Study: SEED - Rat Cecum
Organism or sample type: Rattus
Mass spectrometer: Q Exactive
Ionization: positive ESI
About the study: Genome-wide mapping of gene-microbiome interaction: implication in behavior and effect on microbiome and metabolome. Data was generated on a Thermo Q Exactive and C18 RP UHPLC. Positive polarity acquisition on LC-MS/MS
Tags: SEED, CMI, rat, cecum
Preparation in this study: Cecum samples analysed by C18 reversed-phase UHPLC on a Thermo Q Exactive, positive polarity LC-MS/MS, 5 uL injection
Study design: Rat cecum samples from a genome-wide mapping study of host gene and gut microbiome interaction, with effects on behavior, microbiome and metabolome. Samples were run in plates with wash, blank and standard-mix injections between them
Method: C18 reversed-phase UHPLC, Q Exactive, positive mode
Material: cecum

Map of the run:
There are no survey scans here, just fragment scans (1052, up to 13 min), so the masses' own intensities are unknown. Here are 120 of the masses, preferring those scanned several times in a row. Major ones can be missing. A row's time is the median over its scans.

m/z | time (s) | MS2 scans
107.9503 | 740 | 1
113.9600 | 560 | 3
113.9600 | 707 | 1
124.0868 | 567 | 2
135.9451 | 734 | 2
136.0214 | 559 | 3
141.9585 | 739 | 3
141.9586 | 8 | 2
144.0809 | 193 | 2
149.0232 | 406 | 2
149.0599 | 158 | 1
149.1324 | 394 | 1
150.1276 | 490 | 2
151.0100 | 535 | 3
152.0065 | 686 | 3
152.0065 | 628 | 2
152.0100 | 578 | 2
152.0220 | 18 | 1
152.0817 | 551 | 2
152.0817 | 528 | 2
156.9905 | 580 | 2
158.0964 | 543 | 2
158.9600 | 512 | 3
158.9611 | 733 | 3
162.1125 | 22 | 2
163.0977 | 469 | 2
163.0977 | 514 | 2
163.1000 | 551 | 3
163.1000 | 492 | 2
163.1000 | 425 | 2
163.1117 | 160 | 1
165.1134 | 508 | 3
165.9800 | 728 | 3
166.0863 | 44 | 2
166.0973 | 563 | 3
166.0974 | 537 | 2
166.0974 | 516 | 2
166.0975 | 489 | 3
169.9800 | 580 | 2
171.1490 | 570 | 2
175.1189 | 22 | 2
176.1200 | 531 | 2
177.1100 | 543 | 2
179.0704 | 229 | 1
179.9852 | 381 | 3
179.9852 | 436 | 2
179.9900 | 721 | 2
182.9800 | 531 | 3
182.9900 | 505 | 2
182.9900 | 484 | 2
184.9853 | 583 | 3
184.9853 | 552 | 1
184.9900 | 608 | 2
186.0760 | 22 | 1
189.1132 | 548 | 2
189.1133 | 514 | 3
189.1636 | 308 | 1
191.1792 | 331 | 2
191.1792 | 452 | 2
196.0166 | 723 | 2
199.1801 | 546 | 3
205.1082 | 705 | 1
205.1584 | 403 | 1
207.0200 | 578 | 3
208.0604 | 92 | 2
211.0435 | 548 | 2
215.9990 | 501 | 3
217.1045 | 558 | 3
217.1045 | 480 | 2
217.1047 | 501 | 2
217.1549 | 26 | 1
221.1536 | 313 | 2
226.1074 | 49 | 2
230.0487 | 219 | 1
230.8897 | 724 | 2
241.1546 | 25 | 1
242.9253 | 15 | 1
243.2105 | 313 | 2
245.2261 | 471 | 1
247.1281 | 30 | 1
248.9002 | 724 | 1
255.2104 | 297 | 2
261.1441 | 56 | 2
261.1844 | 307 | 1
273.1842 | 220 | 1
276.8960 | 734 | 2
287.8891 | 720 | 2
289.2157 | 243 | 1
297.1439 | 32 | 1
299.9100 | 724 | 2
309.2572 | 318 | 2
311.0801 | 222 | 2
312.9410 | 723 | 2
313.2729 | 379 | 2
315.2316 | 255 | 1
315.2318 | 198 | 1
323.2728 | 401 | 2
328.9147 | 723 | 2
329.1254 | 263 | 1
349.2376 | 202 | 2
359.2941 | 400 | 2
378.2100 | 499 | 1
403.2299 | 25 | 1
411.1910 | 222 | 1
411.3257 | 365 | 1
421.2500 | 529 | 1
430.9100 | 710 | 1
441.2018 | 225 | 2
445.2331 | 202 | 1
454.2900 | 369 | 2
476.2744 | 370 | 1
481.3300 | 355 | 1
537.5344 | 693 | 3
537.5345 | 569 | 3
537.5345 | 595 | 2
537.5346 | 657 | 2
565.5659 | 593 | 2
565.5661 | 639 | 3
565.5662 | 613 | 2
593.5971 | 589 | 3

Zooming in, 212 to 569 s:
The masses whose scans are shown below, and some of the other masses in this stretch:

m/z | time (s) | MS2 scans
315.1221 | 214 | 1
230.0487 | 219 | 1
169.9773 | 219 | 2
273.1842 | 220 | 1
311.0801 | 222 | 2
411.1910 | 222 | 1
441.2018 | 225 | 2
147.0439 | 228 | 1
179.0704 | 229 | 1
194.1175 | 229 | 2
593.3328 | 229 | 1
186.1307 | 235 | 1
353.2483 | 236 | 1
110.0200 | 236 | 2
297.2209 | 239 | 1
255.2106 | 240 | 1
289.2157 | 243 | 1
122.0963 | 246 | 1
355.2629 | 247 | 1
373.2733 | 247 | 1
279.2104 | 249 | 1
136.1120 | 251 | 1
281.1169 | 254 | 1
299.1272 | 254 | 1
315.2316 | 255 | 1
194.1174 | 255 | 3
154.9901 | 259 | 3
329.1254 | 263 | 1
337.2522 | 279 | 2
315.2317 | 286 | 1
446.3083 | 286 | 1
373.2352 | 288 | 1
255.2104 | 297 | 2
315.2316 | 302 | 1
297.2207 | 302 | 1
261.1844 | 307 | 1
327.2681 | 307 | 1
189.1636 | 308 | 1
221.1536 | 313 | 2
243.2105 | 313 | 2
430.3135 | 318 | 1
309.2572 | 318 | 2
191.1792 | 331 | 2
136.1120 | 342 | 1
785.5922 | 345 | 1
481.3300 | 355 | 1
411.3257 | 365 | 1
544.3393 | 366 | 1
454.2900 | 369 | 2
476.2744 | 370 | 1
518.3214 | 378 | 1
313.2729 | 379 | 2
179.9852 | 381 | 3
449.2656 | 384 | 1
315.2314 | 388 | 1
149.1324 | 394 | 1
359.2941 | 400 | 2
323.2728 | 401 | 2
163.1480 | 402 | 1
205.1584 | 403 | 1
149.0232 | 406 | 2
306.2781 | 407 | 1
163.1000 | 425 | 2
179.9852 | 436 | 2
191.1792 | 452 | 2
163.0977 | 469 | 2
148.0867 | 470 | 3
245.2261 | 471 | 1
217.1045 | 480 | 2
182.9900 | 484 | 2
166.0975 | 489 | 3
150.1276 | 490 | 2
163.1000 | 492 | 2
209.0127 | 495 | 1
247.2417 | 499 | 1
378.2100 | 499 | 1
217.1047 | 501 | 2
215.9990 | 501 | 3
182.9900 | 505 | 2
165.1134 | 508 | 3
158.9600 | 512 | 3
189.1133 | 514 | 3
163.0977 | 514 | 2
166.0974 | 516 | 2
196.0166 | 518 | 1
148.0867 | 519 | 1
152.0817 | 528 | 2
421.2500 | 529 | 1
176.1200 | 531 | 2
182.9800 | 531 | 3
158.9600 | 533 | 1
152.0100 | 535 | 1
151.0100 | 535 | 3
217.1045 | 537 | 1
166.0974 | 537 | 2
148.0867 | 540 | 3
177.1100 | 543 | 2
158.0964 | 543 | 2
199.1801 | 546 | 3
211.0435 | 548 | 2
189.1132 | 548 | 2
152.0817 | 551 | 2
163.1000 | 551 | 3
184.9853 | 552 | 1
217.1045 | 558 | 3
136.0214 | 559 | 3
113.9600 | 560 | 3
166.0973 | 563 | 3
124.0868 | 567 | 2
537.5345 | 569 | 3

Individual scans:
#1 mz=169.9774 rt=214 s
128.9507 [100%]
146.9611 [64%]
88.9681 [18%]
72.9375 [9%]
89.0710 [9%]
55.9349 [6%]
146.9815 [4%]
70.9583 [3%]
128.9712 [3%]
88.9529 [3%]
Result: Reads as inorganic or metal-containing ion. (p = 0.80)

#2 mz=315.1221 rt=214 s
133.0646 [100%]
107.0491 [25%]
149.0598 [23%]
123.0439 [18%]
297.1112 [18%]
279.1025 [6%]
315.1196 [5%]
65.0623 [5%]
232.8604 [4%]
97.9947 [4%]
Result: Likely formula C18H18O5 ([M+H]+, ion C18H19O5+). (p = 0.96). Likely class: Furanoid lignans.
Annotated peaks: m/z 107.0491 C7H7O+; m/z 123.0439 C7H7O2+; m/z 133.0646 C9H9O+; m/z 149.0598 C9H9O2+; m/z 297.1112 C18H17O4+ loss of H2O; m/z 315.1196 C18H19O5+ precursor
Structure candidates for C18H18O5 [M+H]+, most likely first: 5-Hydroxyenterolactone, O=C1OCC(Cc2cccc(O)c2)C1Cc1cc(O)cc(O)c1: 0.26; 4'-Hydroxyenterolactone, O=C1OCC(Cc2ccc(O)c(O)c2)C1Cc1cccc(O)c1: 0.10; 4-Hydroxyenterolactone, O=C1OCC(Cc2cccc(O)c2)C1Cc1ccc(O)c(O)c1: 0.08; 6'-Hydroxyenterolactone, O=C1OCC(Cc2cc(O)ccc2O)C1Cc1cccc(O)c1: 0.04; 6-Hydroxyenterolactone, O=C1OCC(Cc2cccc(O)c2)C1Cc1cc(O)ccc1O: 0.04; other: 0.48

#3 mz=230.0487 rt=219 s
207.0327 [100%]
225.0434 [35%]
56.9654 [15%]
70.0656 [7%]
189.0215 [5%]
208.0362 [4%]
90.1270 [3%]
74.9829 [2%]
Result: Reads as siloxane background ion. (p = 0.95)

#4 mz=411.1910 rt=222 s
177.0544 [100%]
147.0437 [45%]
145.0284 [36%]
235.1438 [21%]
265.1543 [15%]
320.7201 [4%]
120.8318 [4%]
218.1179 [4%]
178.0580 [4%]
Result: Likely COc1cc(C=CC(=O)NCCCCNC(=O)C=Cc2ccc(O)cc2)ccc1O (C23H26N2O5, [M+H]+). (p = 0.72). Likely class: Cinnamic acids and derivatives.
Annotated peaks: m/z 145.0284 C9H5O2+; m/z 147.0437 C9H7O2+ coumaroyl acylium; m/z 177.0544 C10H9O3+ feruloyl acylium; m/z 218.1179 C13H16NO2+ from *CCCCNC(=O)C=Cc1ccc(O)cc1; m/z 235.1438 C13H19N2O2+ from *NCCCCNC(=O)C=Cc1ccc(O)cc1; m/z 265.1543 C14H21N2O3+
Structure candidates for C23H26N2O5 [M+H]+, most likely first: COc1cc(C=CC(=O)NCCCCNC(=O)C=Cc2ccc(O)cc2)ccc1O: 0.72; Coumaroyl feruloylputrescine, COc1cc(C=CC(=O)N(CCCCN)C(=O)C=Cc2ccc(O)cc2)ccc1O: 0.04; other: 0.24

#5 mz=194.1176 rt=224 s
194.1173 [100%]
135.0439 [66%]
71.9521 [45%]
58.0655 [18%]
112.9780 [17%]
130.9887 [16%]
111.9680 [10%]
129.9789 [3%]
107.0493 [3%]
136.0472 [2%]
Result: Likely formula C11H16NO2 ([M]+, ion C11H16NO2+).

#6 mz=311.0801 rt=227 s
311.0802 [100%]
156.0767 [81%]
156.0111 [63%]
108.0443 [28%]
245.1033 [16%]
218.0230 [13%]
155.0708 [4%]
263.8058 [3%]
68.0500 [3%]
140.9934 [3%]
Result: [M+H]+ of Sulfadimethoxine (C12H14N4O4S); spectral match. COc1cc(NS(=O)(=O)c2ccc(N)cc2)nc(OC)n1. (Benzene and substituted derivatives).
Annotated peaks: m/z 108.0443 C6H6NO+; m/z 156.0111 C6H6NO2S+ from *S(=O)(=O)c1ccc(N)cc1; m/z 156.0767 C6H10N3O2+ from *Nc1cc(OC)nc(OC)n1; m/z 218.0230 C6H8N3O4S+ from *S(=O)(=O)Nc1cc(OC)nc(OC)n1; m/z 245.1033 C12H13N4O2+ loss of H2O2S; m/z 311.0802 C12H15N4O4S+ precursor

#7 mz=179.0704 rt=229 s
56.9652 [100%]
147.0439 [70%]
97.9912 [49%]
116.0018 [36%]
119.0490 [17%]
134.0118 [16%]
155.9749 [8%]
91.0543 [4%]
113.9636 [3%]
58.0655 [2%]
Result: Composition C10H11O3+; not identified further. Much of the strong signal is not assigned to this ion.

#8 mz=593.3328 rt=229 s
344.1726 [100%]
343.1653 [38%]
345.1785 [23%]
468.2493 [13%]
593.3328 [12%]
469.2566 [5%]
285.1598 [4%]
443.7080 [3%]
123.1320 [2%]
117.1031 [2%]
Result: Likely formula C33H44N4O6 ([M+H]+, ion C33H45N4O6+). (p = 0.74). Likely class: Tetrapyrroles and derivatives.
Annotated peaks: m/z 285.1598 C17H21N2O2+; m/z 343.1653 C19H23N2O4+; m/z 344.1726 C19H24N2O4+•; m/z 468.2493 C26H34N3O5+; m/z 593.3328 C33H45N4O6+ precursor
Structure candidates for C33H44N4O6 [M+H]+, most likely first: CCC1=C(C)C(Cc2[nH]c(C=C3N=C(CC4NC(=O)C(C)C4CC)C(C)=C3CCC(=O)O)c(CCC(=O)O)c2C)NC1=O (in silico): 0.16; other: 0.84

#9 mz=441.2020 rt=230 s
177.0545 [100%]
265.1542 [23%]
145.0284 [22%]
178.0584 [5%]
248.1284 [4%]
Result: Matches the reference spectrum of Diferuloyl putrescine. Formula C24H28N2O6, ion [M+H]+, structure COc1cc(C=CC(=O)NCCCCNC(=O)C=Cc2ccc(O)c(OC)c2)ccc1O. Class: Benzenoids / Phenols.
Annotated peaks: m/z 145.0284 C9H5O2+; m/z 177.0545 C10H9O3+ feruloyl acylium; m/z 248.1284 C14H18NO3+ from *CCCCNC(=O)C=Cc1ccc(O)c(OC)c1; m/z 265.1542 C14H21N2O3+ from *NCCCCNC(=O)C=Cc1ccc(O)c(OC)c1

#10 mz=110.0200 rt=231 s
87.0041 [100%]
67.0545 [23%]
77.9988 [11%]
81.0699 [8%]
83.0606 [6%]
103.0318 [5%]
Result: Reads as inorganic or metal-containing ion. A better scan would help confirm this. (p = 0.90)

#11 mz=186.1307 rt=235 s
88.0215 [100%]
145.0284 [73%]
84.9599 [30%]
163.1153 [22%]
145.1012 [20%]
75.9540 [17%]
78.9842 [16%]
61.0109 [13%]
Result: Ion formula probably C10H20NS+. A better scan would help confirm this.

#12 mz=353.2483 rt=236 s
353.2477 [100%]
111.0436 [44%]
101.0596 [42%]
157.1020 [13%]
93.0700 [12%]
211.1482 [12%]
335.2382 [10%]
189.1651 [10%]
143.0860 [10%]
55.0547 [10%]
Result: Ion formula probably C24H33O2+. A better scan would help confirm this. (p = 0.86).
Annotated peaks: m/z 55.0547 C4H7+; m/z 93.0700 C7H9+; m/z 101.0596 C5H9O2+; m/z 111.0436 C6H7O2+; m/z 143.0860 C11H11+; m/z 157.1020 C12H13+; m/z 211.1482 C16H19+; m/z 353.2477 C24H33O2+ precursor
Structure candidates for C24H36O4 [M+H-2H2O]+, most likely first: 3alpha,12alpha-Dihydroxy-5beta-chola-7,14-dien-24-oic Acid, CC(CCC(=O)O)C1CC=C2C3=CCC4CC(O)CCC4(C)C3CC(O)C21C: 0.06; 3,7-Diketocholanic acid, CC(CCC(=O)O)C1CCC2C3C(=O)CC4CC(=O)CCC4(C)C3CCC12C: 0.04; other: 0.90

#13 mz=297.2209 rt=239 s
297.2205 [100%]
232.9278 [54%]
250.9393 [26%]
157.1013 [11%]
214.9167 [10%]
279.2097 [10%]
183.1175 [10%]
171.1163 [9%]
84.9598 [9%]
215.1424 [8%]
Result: Composition C21H29O+; not identified further. A better scan would help confirm this.

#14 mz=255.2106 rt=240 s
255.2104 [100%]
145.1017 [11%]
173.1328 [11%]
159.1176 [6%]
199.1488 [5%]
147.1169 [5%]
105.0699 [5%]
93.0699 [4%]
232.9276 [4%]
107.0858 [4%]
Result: [M+H-2H2O]+ of C19H30O2; a weak lead is androst-5-en-3beta,17beta-diol, CC12CCC(O)CC1=CCC1C2CCC2(C)C(O)CCC12 or something close to it. (p = 0.53). Likely class: Steroids and steroid derivatives.
Annotated peaks: m/z 93.0699 C7H9+; m/z 105.0699 C8H9+; m/z 107.0858 C8H11+; m/z 145.1017 C11H13+; m/z 147.1169 C11H15+; m/z 159.1176 C12H15+ loss of C7H12; m/z 173.1328 C13H17+ loss of C6H10; m/z 199.1488 C15H19+ loss of C4H8; m/z 255.2104 C19H27+ precursor
Structure candidates for C19H30O2 [M+H-2H2O]+, most likely first: androst-5-en-3beta,17beta-diol, CC12CCC(O)CC1=CCC1C2CCC2(C)C(O)CCC12: 0.38; CC12C=CCC1C1C(O)CC3CC(O)CCC3(C)C1CC2: 0.13; Cetadiol, CC12CCC3C(CC=C4CC(O)CCC43C)C1CC(O)C2: 0.05; other: 0.44

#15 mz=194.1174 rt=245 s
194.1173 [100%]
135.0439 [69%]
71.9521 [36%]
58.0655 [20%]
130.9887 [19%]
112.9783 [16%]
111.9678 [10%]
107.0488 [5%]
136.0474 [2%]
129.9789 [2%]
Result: Likely formula C11H16NO2 ([M]+, ion C11H16NO2+). (p = 0.81).
Annotated peaks: m/z 58.0655 C3H8N+; m/z 107.0488 C7H7O+ loss of C4H9NO; m/z 135.0439 C8H7O2+ loss of C3H9N; m/z 194.1173 C11H16NO2+ precursor
Structure candidates for C11H16NO2 [M]+, most likely first: (4-carboxyphenyl)methyl-trimethylazanium, C[N+](C)(C)Cc1ccc(C(=O)O)cc1: 0.48; (3-carboxyphenyl)methyl-trimethylazanium, C[N+](C)(C)Cc1cccc(C(=O)O)c1: 0.03; other: 0.49

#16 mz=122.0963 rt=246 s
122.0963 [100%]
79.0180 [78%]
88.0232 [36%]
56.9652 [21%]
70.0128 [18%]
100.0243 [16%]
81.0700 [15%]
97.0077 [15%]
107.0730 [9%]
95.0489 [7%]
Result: Likely formula C8H11N ([M+H]+, ion C8H12N+). Much of the strong signal is not assigned to this ion.

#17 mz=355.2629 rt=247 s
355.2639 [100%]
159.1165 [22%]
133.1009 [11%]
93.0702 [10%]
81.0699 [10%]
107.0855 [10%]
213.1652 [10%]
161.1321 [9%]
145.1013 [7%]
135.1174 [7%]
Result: Composition C24H35O2+; not identified further. (p = 0.97).
Annotated peaks: m/z 81.0699 C6H9+; m/z 93.0702 C7H9+; m/z 107.0855 C8H11+; m/z 133.1009 C10H13+; m/z 135.1174 C10H15+; m/z 145.1013 C11H13+; m/z 159.1165 C12H15+; m/z 161.1321 C12H17+; m/z 355.2639 C24H35O2+ precursor

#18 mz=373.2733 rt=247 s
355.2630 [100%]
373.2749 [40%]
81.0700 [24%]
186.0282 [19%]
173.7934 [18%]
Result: Composition C24H37O3+; not identified further. (p = 0.92).
Annotated peaks: m/z 81.0700 C6H9+; m/z 355.2630 C24H35O2+ loss of H2O; m/z 373.2749 C24H37O3+ precursor

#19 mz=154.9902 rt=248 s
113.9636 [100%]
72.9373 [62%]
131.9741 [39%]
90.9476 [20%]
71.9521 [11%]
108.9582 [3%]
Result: Reads as inorganic or metal-containing ion. (p = 0.80)

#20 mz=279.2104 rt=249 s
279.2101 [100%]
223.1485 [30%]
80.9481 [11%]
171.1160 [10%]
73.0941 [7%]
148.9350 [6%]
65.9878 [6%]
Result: Ion formula probably C21H27+. A better scan would help confirm this. (p = 0.80).
Annotated peaks: m/z 171.1160 C13H15+; m/z 223.1485 C17H19+ loss of C4H8; m/z 279.2101 C21H27+ precursor
Structure candidates, most likely first: 16-Dehydropregnenolone, CC(=O)C1=CCC2C3CC=C4CC(O)CCC4(C)C3CCC12C as [M+H-2H2O]+: 0.13; CC12C3CC4C5CCC67CC8CC3C1C81C6C(C)(C57C)C421 as [M+H]+: 0.03; other: 0.84

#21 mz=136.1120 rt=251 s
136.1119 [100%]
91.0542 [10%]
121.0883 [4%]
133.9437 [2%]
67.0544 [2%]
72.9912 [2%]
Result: Composition C9H14N+; not identified further. (p = 1.00).
Annotated peaks: m/z 67.0544 C5H7+ loss of C4H7N; m/z 91.0542 C7H7+ loss of C2H7N; m/z 121.0883 C8H11N+•; m/z 136.1119 C9H14N+ precursor

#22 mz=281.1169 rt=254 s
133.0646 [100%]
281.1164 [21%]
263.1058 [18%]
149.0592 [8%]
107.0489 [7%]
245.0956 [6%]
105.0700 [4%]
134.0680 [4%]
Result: Composition C18H17O3+; not identified further. (p = 0.98). Likely class: Furanoid lignans.
Annotated peaks: m/z 105.0700 C8H9+; m/z 107.0489 C7H7O+; m/z 133.0646 C9H9O+; m/z 149.0592 C9H9O2+; m/z 245.0956 C18H13O+ loss of 2 H2O; m/z 263.1058 C18H15O2+ loss of H2O; m/z 281.1164 C18H17O3+ precursor

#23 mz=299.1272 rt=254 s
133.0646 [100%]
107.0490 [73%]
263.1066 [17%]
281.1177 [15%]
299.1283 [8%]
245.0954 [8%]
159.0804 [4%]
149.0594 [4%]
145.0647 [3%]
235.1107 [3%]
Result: [M+H]+ of Enterolactone (C18H18O4); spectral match. O=C1OCC(Cc2cccc(O)c2)C1Cc1cccc(O)c1. (Lignans, neolignans and related compounds > Furanoid lignans).
Annotated peaks: m/z 107.0490 C7H7O+ from *Cc1cccc(O)c1; m/z 133.0646 C9H9O+; m/z 145.0647 C10H9O+; m/z 149.0594 C9H9O2+; m/z 159.0804 C11H11O+; m/z 235.1107 C17H15O+ loss of CH2O2 + H2O; m/z 245.0954 C18H13O+ loss of 3 H2O; m/z 263.1066 C18H15O2+ loss of 2 H2O; m/z 281.1177 C18H17O3+ loss of H2O; m/z 299.1283 C18H19O4+ precursor

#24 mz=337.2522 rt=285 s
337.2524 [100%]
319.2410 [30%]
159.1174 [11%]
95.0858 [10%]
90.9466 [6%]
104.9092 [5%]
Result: Composition C24H33O+; not identified further. (p = 0.98).
Annotated peaks: m/z 95.0858 C7H11+; m/z 159.1174 C12H15+; m/z 319.2410 C24H31+ loss of H2O; m/z 337.2524 C24H33O+ precursor
Structure candidates for C24H32O [M+H]+, most likely first: C=CC1CC2=CC(=O)CCC2C2CCC3(C)C(C=CC)C(=C)CC3C12: 0.33; C=CC=C(C)C=CC=C(C)C=CC1=C(C)CCC(=CC(C)=O)C1(C)C: 0.15; C=C1CC2C(CCC3(C)CC=CCCC4CC4C23)C2CCC(=O)C=C12: 0.08; 1-[1-(3-benzyl-2-tert-butylphenyl)ethyl]cyclopentan-1-ol, CC(c1cccc(Cc2ccccc2)c1C(C)(C)C)C1(O)CCCC1: 0.05; other: 0.39

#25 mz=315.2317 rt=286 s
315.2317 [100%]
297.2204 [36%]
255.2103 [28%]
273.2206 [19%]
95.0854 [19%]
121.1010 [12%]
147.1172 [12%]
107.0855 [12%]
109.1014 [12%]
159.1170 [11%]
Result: Composition C21H31O2+; not identified further. (p = 1.00). Likely class: Steroids and steroid derivatives.
Annotated peaks: m/z 95.0854 C7H11+; m/z 107.0855 C8H11+; m/z 109.1014 C8H13+; m/z 121.1010 C9H13+; m/z 147.1172 C11H15+; m/z 159.1170 C12H15+; m/z 255.2103 C19H27+ loss of C2H4O2; m/z 273.2206 C19H29O+ loss of C2H2O; m/z 297.2204 C21H29O+ loss of H2O; m/z 315.2317 C21H31O2+ precursor
Structure candidates, most likely first: 5beta-pregn-11-ene-3,20-dione, CC(=O)C1CCC2C3CCC4CC(=O)CCC4(C)C3C=CC12C as [M+H]+: 0.37; 5beta-dihydrodeoxycorticosterone, CC12CCC(=O)CC1CCC1C2CCC2(C)C(C(=O)CO)CCC12 as [M+H-H2O]+: 0.04; other: 0.59

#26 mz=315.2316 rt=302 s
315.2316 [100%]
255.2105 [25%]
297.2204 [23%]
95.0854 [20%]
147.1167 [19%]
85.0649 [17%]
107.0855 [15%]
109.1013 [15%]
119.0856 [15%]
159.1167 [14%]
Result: Composition C21H31O2+; not identified further. (p = 1.00). Likely class: Steroids and steroid derivatives.
Annotated peaks: m/z 85.0649 C5H9O+; m/z 95.0854 C7H11+; m/z 107.0855 C8H11+; m/z 109.1013 C8H13+; m/z 119.0856 C9H11+; m/z 147.1167 C11H15+; m/z 159.1167 C12H15+; m/z 255.2105 C19H27+ loss of C2H4O2; m/z 297.2204 C21H29O+ loss of H2O; m/z 315.2316 C21H31O2+ precursor

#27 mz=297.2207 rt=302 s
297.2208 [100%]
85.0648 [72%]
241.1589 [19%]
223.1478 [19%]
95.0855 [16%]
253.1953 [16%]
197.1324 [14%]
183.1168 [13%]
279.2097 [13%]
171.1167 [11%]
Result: Composition C21H29O+; not identified further. (p = 0.96). Likely class: Steroids and steroid derivatives.
Annotated peaks: m/z 85.0648 C5H9O+; m/z 95.0855 C7H11+; m/z 171.1167 C13H15+; m/z 183.1168 C14H15+; m/z 197.1324 C15H17+; m/z 223.1478 C17H19+ loss of C4H10O; m/z 241.1589 C17H21O+ loss of C4H8; m/z 253.1953 C19H25+ loss of C2H4O; m/z 279.2097 C21H27+ loss of H2O; m/z 297.2208 C21H29O+ precursor

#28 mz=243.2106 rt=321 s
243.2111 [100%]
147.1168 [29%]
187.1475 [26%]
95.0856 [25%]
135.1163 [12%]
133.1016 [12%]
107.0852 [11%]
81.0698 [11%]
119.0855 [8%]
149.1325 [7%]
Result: Composition C18H27+; not identified further. (p = 1.00).
Annotated peaks: m/z 81.0698 C6H9+; m/z 95.0856 C7H11+; m/z 107.0852 C8H11+; m/z 119.0855 C9H11+; m/z 133.1016 C10H13+; m/z 135.1163 C10H15+; m/z 147.1168 C11H15+ loss of C7H12; m/z 149.1325 C11H17+ loss of C7H10; m/z 187.1475 C14H19+ loss of C4H8; m/z 243.2111 C18H27+ precursor

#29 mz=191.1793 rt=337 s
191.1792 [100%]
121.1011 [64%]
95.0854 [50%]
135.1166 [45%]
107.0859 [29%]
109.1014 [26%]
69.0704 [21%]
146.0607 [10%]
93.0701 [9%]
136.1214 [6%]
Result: Composition C14H23+; not identified further. (p = 1.00).
Annotated peaks: m/z 69.0704 C5H9+; m/z 93.0701 C7H9+ loss of C7H14; m/z 95.0854 C7H11+ loss of C7H12; m/z 107.0859 C8H11+ loss of C6H12; m/z 109.1014 C8H13+ loss of C6H10; m/z 121.1011 C9H13+ loss of C5H10; m/z 135.1166 C10H15+ loss of C4H8; m/z 191.1792 C14H23+ precursor

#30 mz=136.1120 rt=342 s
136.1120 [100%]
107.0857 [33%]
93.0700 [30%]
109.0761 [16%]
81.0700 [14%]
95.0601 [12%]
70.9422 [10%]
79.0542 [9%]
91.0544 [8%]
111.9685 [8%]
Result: Composition C9H14N+; not identified further. (p = 1.00).
Annotated peaks: m/z 79.0542 C6H7+ loss of C3H7N; m/z 81.0700 C6H9+ loss of C3H5N; m/z 91.0544 C7H7+ loss of C2H7N; m/z 93.0700 C7H9+ loss of C2H5N; m/z 107.0857 C8H11+ loss of CH3N; m/z 136.1120 C9H14N+ precursor

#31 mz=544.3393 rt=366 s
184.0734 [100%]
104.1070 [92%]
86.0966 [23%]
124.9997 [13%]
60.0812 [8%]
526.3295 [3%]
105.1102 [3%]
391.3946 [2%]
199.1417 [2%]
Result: [M+H]+ of LPC 20:4, C28H50NO7P (rule-based lipid annotation).
Annotated peaks: m/z 60.0812 C3H10N+; m/z 86.0966 C5H12N+; m/z 104.1070 C5H14NO+; m/z 124.9997 C2H6O4P+; m/z 184.0734 C5H15NO4P+

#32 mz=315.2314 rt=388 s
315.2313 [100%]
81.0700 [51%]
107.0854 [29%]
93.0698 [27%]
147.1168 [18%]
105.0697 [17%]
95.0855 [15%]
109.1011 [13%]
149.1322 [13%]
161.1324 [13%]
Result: Composition C21H31O2+; not identified further. (p = 1.00). Likely class: Steroids and steroid derivatives.
Annotated peaks: m/z 81.0700 C6H9+; m/z 93.0698 C7H9+; m/z 95.0855 C7H11+; m/z 105.0697 C8H9+; m/z 107.0854 C8H11+; m/z 109.1011 C8H13+; m/z 147.1168 C11H15+; m/z 149.1322 C11H17+; m/z 161.1324 C12H17+; m/z 315.2313 C21H31O2+ precursor

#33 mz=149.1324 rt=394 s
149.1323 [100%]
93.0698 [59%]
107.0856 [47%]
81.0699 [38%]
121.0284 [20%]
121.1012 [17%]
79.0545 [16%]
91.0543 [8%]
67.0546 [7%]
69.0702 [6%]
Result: Composition C11H17+; not identified further. (p = 1.00).
Annotated peaks: m/z 67.0546 C5H7+ loss of C6H10; m/z 69.0702 C5H9+ loss of C6H8; m/z 79.0545 C6H7+ loss of C5H10; m/z 81.0699 C6H9+ loss of C5H8; m/z 91.0543 C7H7+ loss of C4H10; m/z 93.0698 C7H9+ loss of C4H8; m/z 107.0856 C8H11+ loss of C3H6; m/z 121.1012 C9H13+ loss of C2H4; m/z 149.1323 C11H17+ precursor

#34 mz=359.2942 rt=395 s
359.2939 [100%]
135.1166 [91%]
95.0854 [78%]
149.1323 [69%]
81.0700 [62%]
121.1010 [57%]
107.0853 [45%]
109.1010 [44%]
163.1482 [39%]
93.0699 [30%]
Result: Neutral formula C24H40O3 ([M+H-H2O]+); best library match Lithocholic acid, SMILES CC(CCC(=O)O)C1CCC2C3CCC4CC(O)CCC4(C)C3CCC12C. Belongs to Lipids and lipid-like molecules > Steroids and steroid derivatives.
Annotated peaks: m/z 81.0700 C6H9+; m/z 93.0699 C7H9+; m/z 95.0854 C7H11+; m/z 107.0853 C8H11+; m/z 109.1010 C8H13+; m/z 121.1010 C9H13+; m/z 135.1166 C10H15+; m/z 149.1323 C11H17+; m/z 163.1482 C12H19+; m/z 359.2939 C24H39O2+ precursor

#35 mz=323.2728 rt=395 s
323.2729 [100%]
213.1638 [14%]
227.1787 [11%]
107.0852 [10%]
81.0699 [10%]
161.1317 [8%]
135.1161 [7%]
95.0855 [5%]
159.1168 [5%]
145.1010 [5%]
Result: Composition C24H35+; not identified further. (p = 0.94).
Annotated peaks: m/z 81.0699 C6H9+; m/z 95.0855 C7H11+; m/z 107.0852 C8H11+; m/z 135.1161 C10H15+; m/z 145.1010 C11H13+; m/z 159.1168 C12H15+; m/z 161.1317 C12H17+; m/z 213.1638 C16H21+; m/z 227.1787 C17H23+ loss of C7H12; m/z 323.2729 C24H35+ precursor

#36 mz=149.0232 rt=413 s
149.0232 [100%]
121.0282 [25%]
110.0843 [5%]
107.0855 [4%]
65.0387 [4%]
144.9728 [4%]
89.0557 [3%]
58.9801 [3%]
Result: Composition C8H5O3+; not identified further. (p = 0.95).
Annotated peaks: m/z 65.0387 C5H5+ loss of C3O3; m/z 121.0282 C7H5O2+ loss of CO; m/z 149.0232 C8H5O3+ precursor

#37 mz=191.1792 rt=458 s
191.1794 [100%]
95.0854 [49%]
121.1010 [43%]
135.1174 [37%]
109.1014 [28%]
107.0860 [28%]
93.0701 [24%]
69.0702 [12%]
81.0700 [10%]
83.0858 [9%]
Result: Composition C14H23+; not identified further. (p = 1.00).
Annotated peaks: m/z 69.0702 C5H9+; m/z 81.0700 C6H9+; m/z 83.0858 C6H11+; m/z 93.0701 C7H9+ loss of C7H14; m/z 95.0854 C7H11+ loss of C7H12; m/z 107.0860 C8H11+ loss of C6H12; m/z 109.1014 C8H13+ loss of C6H10; m/z 121.1010 C9H13+ loss of C5H10; m/z 135.1174 C10H15+ loss of C4H8; m/z 191.1794 C14H23+ precursor

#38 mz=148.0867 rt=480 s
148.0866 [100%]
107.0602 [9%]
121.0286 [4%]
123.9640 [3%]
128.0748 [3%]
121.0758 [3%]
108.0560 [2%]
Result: Composition C8H10N3+; not identified further. (p = 1.00).
Annotated peaks: m/z 107.0602 C6H7N2+ loss of C2H3N; m/z 108.0560 C5H6N3+ loss of C3H4; m/z 121.0758 C7H9N2+ loss of HCN; m/z 148.0866 C8H10N3+ precursor

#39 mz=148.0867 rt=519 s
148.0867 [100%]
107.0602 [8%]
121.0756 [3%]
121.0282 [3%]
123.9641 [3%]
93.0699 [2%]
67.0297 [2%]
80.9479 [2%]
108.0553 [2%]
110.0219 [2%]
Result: Composition C8H10N3+; not identified further. (p = 1.00).
Annotated peaks: m/z 67.0297 C3H3N2+ loss of C5H7N; m/z 93.0699 C7H9+ loss of CHN3; m/z 107.0602 C6H7N2+ loss of C2H3N; m/z 108.0553 C5H6N3+ loss of C3H4; m/z 121.0756 C7H9N2+ loss of HCN; m/z 148.0867 C8H10N3+ precursor

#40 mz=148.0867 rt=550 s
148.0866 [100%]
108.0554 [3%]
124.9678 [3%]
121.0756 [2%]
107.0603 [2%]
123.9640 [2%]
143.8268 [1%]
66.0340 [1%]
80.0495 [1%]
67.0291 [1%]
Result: Composition C8H10N3+; not identified further. (p = 1.00).
Annotated peaks: m/z 66.0340 C4H4N+ loss of C4H6N2; m/z 67.0291 C3H3N2+ loss of C5H7N; m/z 80.0495 C5H6N+ loss of C3H4N2; m/z 107.0603 C6H7N2+ loss of C2H3N; m/z 108.0554 C5H6N3+ loss of C3H4; m/z 121.0756 C7H9N2+ loss of HCN; m/z 148.0866 C8H10N3+ precursor

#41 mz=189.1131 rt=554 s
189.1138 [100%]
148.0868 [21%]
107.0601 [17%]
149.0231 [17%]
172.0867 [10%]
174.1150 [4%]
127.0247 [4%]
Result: Composition C10H13N4+; not identified further. (p = 1.00).
Annotated peaks: m/z 107.0601 C6H7N2+ loss of C4H6N2; m/z 148.0868 C8H10N3+ loss of C2H3N; m/z 172.0867 C10H10N3+ loss of NH3; m/z 189.1138 C10H13N4+ precursor

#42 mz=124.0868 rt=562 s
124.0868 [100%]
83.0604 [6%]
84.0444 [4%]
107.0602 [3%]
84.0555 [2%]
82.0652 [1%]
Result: Composition C6H10N3+; not identified further. (p = 1.00).
Annotated peaks: m/z 82.0652 C5H8N+ loss of CH2N2; m/z 83.0604 C4H7N2+ loss of C2H3N; m/z 84.0555 C3H6N3+ loss of C3H4; m/z 107.0602 C6H7N2+ loss of NH3; m/z 124.0868 C6H10N3+ precursor

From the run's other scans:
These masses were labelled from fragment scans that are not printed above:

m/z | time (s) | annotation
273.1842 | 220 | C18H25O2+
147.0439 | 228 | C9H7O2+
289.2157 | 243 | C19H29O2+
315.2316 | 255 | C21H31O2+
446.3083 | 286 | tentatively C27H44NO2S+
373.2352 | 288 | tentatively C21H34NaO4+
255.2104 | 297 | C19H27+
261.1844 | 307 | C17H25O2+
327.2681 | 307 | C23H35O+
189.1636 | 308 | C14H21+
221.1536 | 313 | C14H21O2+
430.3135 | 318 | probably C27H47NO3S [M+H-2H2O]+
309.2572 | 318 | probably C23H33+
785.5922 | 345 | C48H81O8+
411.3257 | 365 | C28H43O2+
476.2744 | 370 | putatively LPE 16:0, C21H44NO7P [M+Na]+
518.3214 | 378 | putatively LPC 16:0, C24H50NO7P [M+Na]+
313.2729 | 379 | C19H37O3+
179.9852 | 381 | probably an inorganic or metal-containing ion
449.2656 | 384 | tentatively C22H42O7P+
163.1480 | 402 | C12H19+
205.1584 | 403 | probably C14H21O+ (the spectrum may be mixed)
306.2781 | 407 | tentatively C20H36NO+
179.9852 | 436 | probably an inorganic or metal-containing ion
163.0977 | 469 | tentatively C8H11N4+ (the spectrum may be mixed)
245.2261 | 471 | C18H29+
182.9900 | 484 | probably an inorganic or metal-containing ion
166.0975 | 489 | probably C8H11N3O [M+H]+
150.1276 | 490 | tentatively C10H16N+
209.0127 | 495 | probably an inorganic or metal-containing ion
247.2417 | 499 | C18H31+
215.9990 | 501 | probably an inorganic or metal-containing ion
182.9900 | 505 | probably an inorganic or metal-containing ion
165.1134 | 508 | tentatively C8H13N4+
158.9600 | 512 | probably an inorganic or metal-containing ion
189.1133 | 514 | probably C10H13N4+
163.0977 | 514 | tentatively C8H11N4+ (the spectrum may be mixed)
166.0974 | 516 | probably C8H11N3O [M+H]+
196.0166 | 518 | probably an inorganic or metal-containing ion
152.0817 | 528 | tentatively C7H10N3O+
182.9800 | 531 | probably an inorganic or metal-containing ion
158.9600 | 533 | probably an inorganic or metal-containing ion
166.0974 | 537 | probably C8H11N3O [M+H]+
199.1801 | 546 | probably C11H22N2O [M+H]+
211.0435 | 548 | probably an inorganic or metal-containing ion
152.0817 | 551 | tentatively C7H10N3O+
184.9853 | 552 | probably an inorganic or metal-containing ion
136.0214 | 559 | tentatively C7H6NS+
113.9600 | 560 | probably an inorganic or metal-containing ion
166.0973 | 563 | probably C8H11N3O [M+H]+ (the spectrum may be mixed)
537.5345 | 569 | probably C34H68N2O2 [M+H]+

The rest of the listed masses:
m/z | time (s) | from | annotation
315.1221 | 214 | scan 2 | probably C18H18O5 [M+H]+
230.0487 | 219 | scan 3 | probably a siloxane background ion
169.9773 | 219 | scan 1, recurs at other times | probably an inorganic or metal-containing ion (perhaps background, or a peak's tail)
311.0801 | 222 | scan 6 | putatively Sulfadimethoxine, C12H14N4O4S [M+H]+, often an added standard
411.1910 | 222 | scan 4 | likely COc1cc(C=CC(=O)NCCCCNC(=O)C=Cc2ccc(O)cc2)ccc1O, C23H26N2O5 [M+H]+
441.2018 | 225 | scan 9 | putatively Diferuloyl putrescine, C24H28N2O6 [M+H]+
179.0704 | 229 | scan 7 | probably C10H11O3+ (the spectrum may be mixed)
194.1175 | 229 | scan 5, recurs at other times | probably C11H16NO2 [M]+ (perhaps background, or a peak's tail)
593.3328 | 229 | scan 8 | probably C33H44N4O6 [M+H]+
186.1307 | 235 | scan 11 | tentatively C10H20NS+
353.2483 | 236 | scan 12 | tentatively C24H33O2+
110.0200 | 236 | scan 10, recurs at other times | probably an inorganic or metal-containing ion (perhaps background, or a peak's tail)
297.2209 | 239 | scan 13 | probably C21H29O+
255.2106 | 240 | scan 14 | tentatively androst-5-en-3beta,17beta-diol or an isomer, C19H30O2 [M+H-2H2O]+
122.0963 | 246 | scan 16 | probably C8H11N [M+H]+ (the spectrum may be mixed)
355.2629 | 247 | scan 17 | C24H35O2+
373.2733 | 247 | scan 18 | C24H37O3+
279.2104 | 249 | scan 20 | tentatively C21H27+
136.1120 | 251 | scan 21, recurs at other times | C9H14N+ (perhaps background, or a peak's tail)
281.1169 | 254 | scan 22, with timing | probably [M+H-H2O]+ of the molecule that gives 299.1272 (putatively Enterolactone)
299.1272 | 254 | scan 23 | putatively Enterolactone, C18H18O4 [M+H]+
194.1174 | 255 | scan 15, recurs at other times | probably C11H16NO2 [M]+ (perhaps background, or a peak's tail)
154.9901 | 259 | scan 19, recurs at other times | probably an inorganic or metal-containing ion (perhaps background, or a peak's tail)
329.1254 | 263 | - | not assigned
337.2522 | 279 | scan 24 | C24H33O+
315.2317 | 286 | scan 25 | C21H31O2+
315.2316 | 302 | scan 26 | C21H31O2+
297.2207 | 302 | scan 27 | C21H29O+
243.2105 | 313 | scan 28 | C18H27+
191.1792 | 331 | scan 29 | C14H23+
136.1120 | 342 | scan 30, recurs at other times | C9H14N+ (perhaps background, or a peak's tail)
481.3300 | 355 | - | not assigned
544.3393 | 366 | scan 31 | LPC 20:4, C28H50NO7P [M+H]+
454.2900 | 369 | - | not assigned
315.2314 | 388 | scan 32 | C21H31O2+
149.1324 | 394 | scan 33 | C11H17+
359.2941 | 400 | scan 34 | putatively Lithocholic acid, C24H40O3 [M+H-H2O]+
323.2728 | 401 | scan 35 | C24H35+
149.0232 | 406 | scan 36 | C8H5O3+
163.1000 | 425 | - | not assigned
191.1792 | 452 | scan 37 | C14H23+
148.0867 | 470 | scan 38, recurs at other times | C8H10N3+ (perhaps background, or a peak's tail)
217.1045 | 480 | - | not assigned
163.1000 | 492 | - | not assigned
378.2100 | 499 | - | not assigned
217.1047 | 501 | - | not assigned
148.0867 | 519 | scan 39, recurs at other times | C8H10N3+ (perhaps background, or a peak's tail)
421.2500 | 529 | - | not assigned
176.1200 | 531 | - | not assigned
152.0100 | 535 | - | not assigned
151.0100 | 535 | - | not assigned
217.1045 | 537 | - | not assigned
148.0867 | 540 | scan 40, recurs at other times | C8H10N3+ (perhaps background, or a peak's tail)
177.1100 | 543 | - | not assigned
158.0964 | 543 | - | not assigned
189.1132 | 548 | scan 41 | C10H13N4+
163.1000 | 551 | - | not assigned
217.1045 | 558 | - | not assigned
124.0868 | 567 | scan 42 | C6H10N3+

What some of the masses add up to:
- At 254 s, 2 masses probably come from one molecule, putatively Enterolactone (C18H18O4): 299.1272 [M+H]+ and 281.1169 [M+H-H2O]+.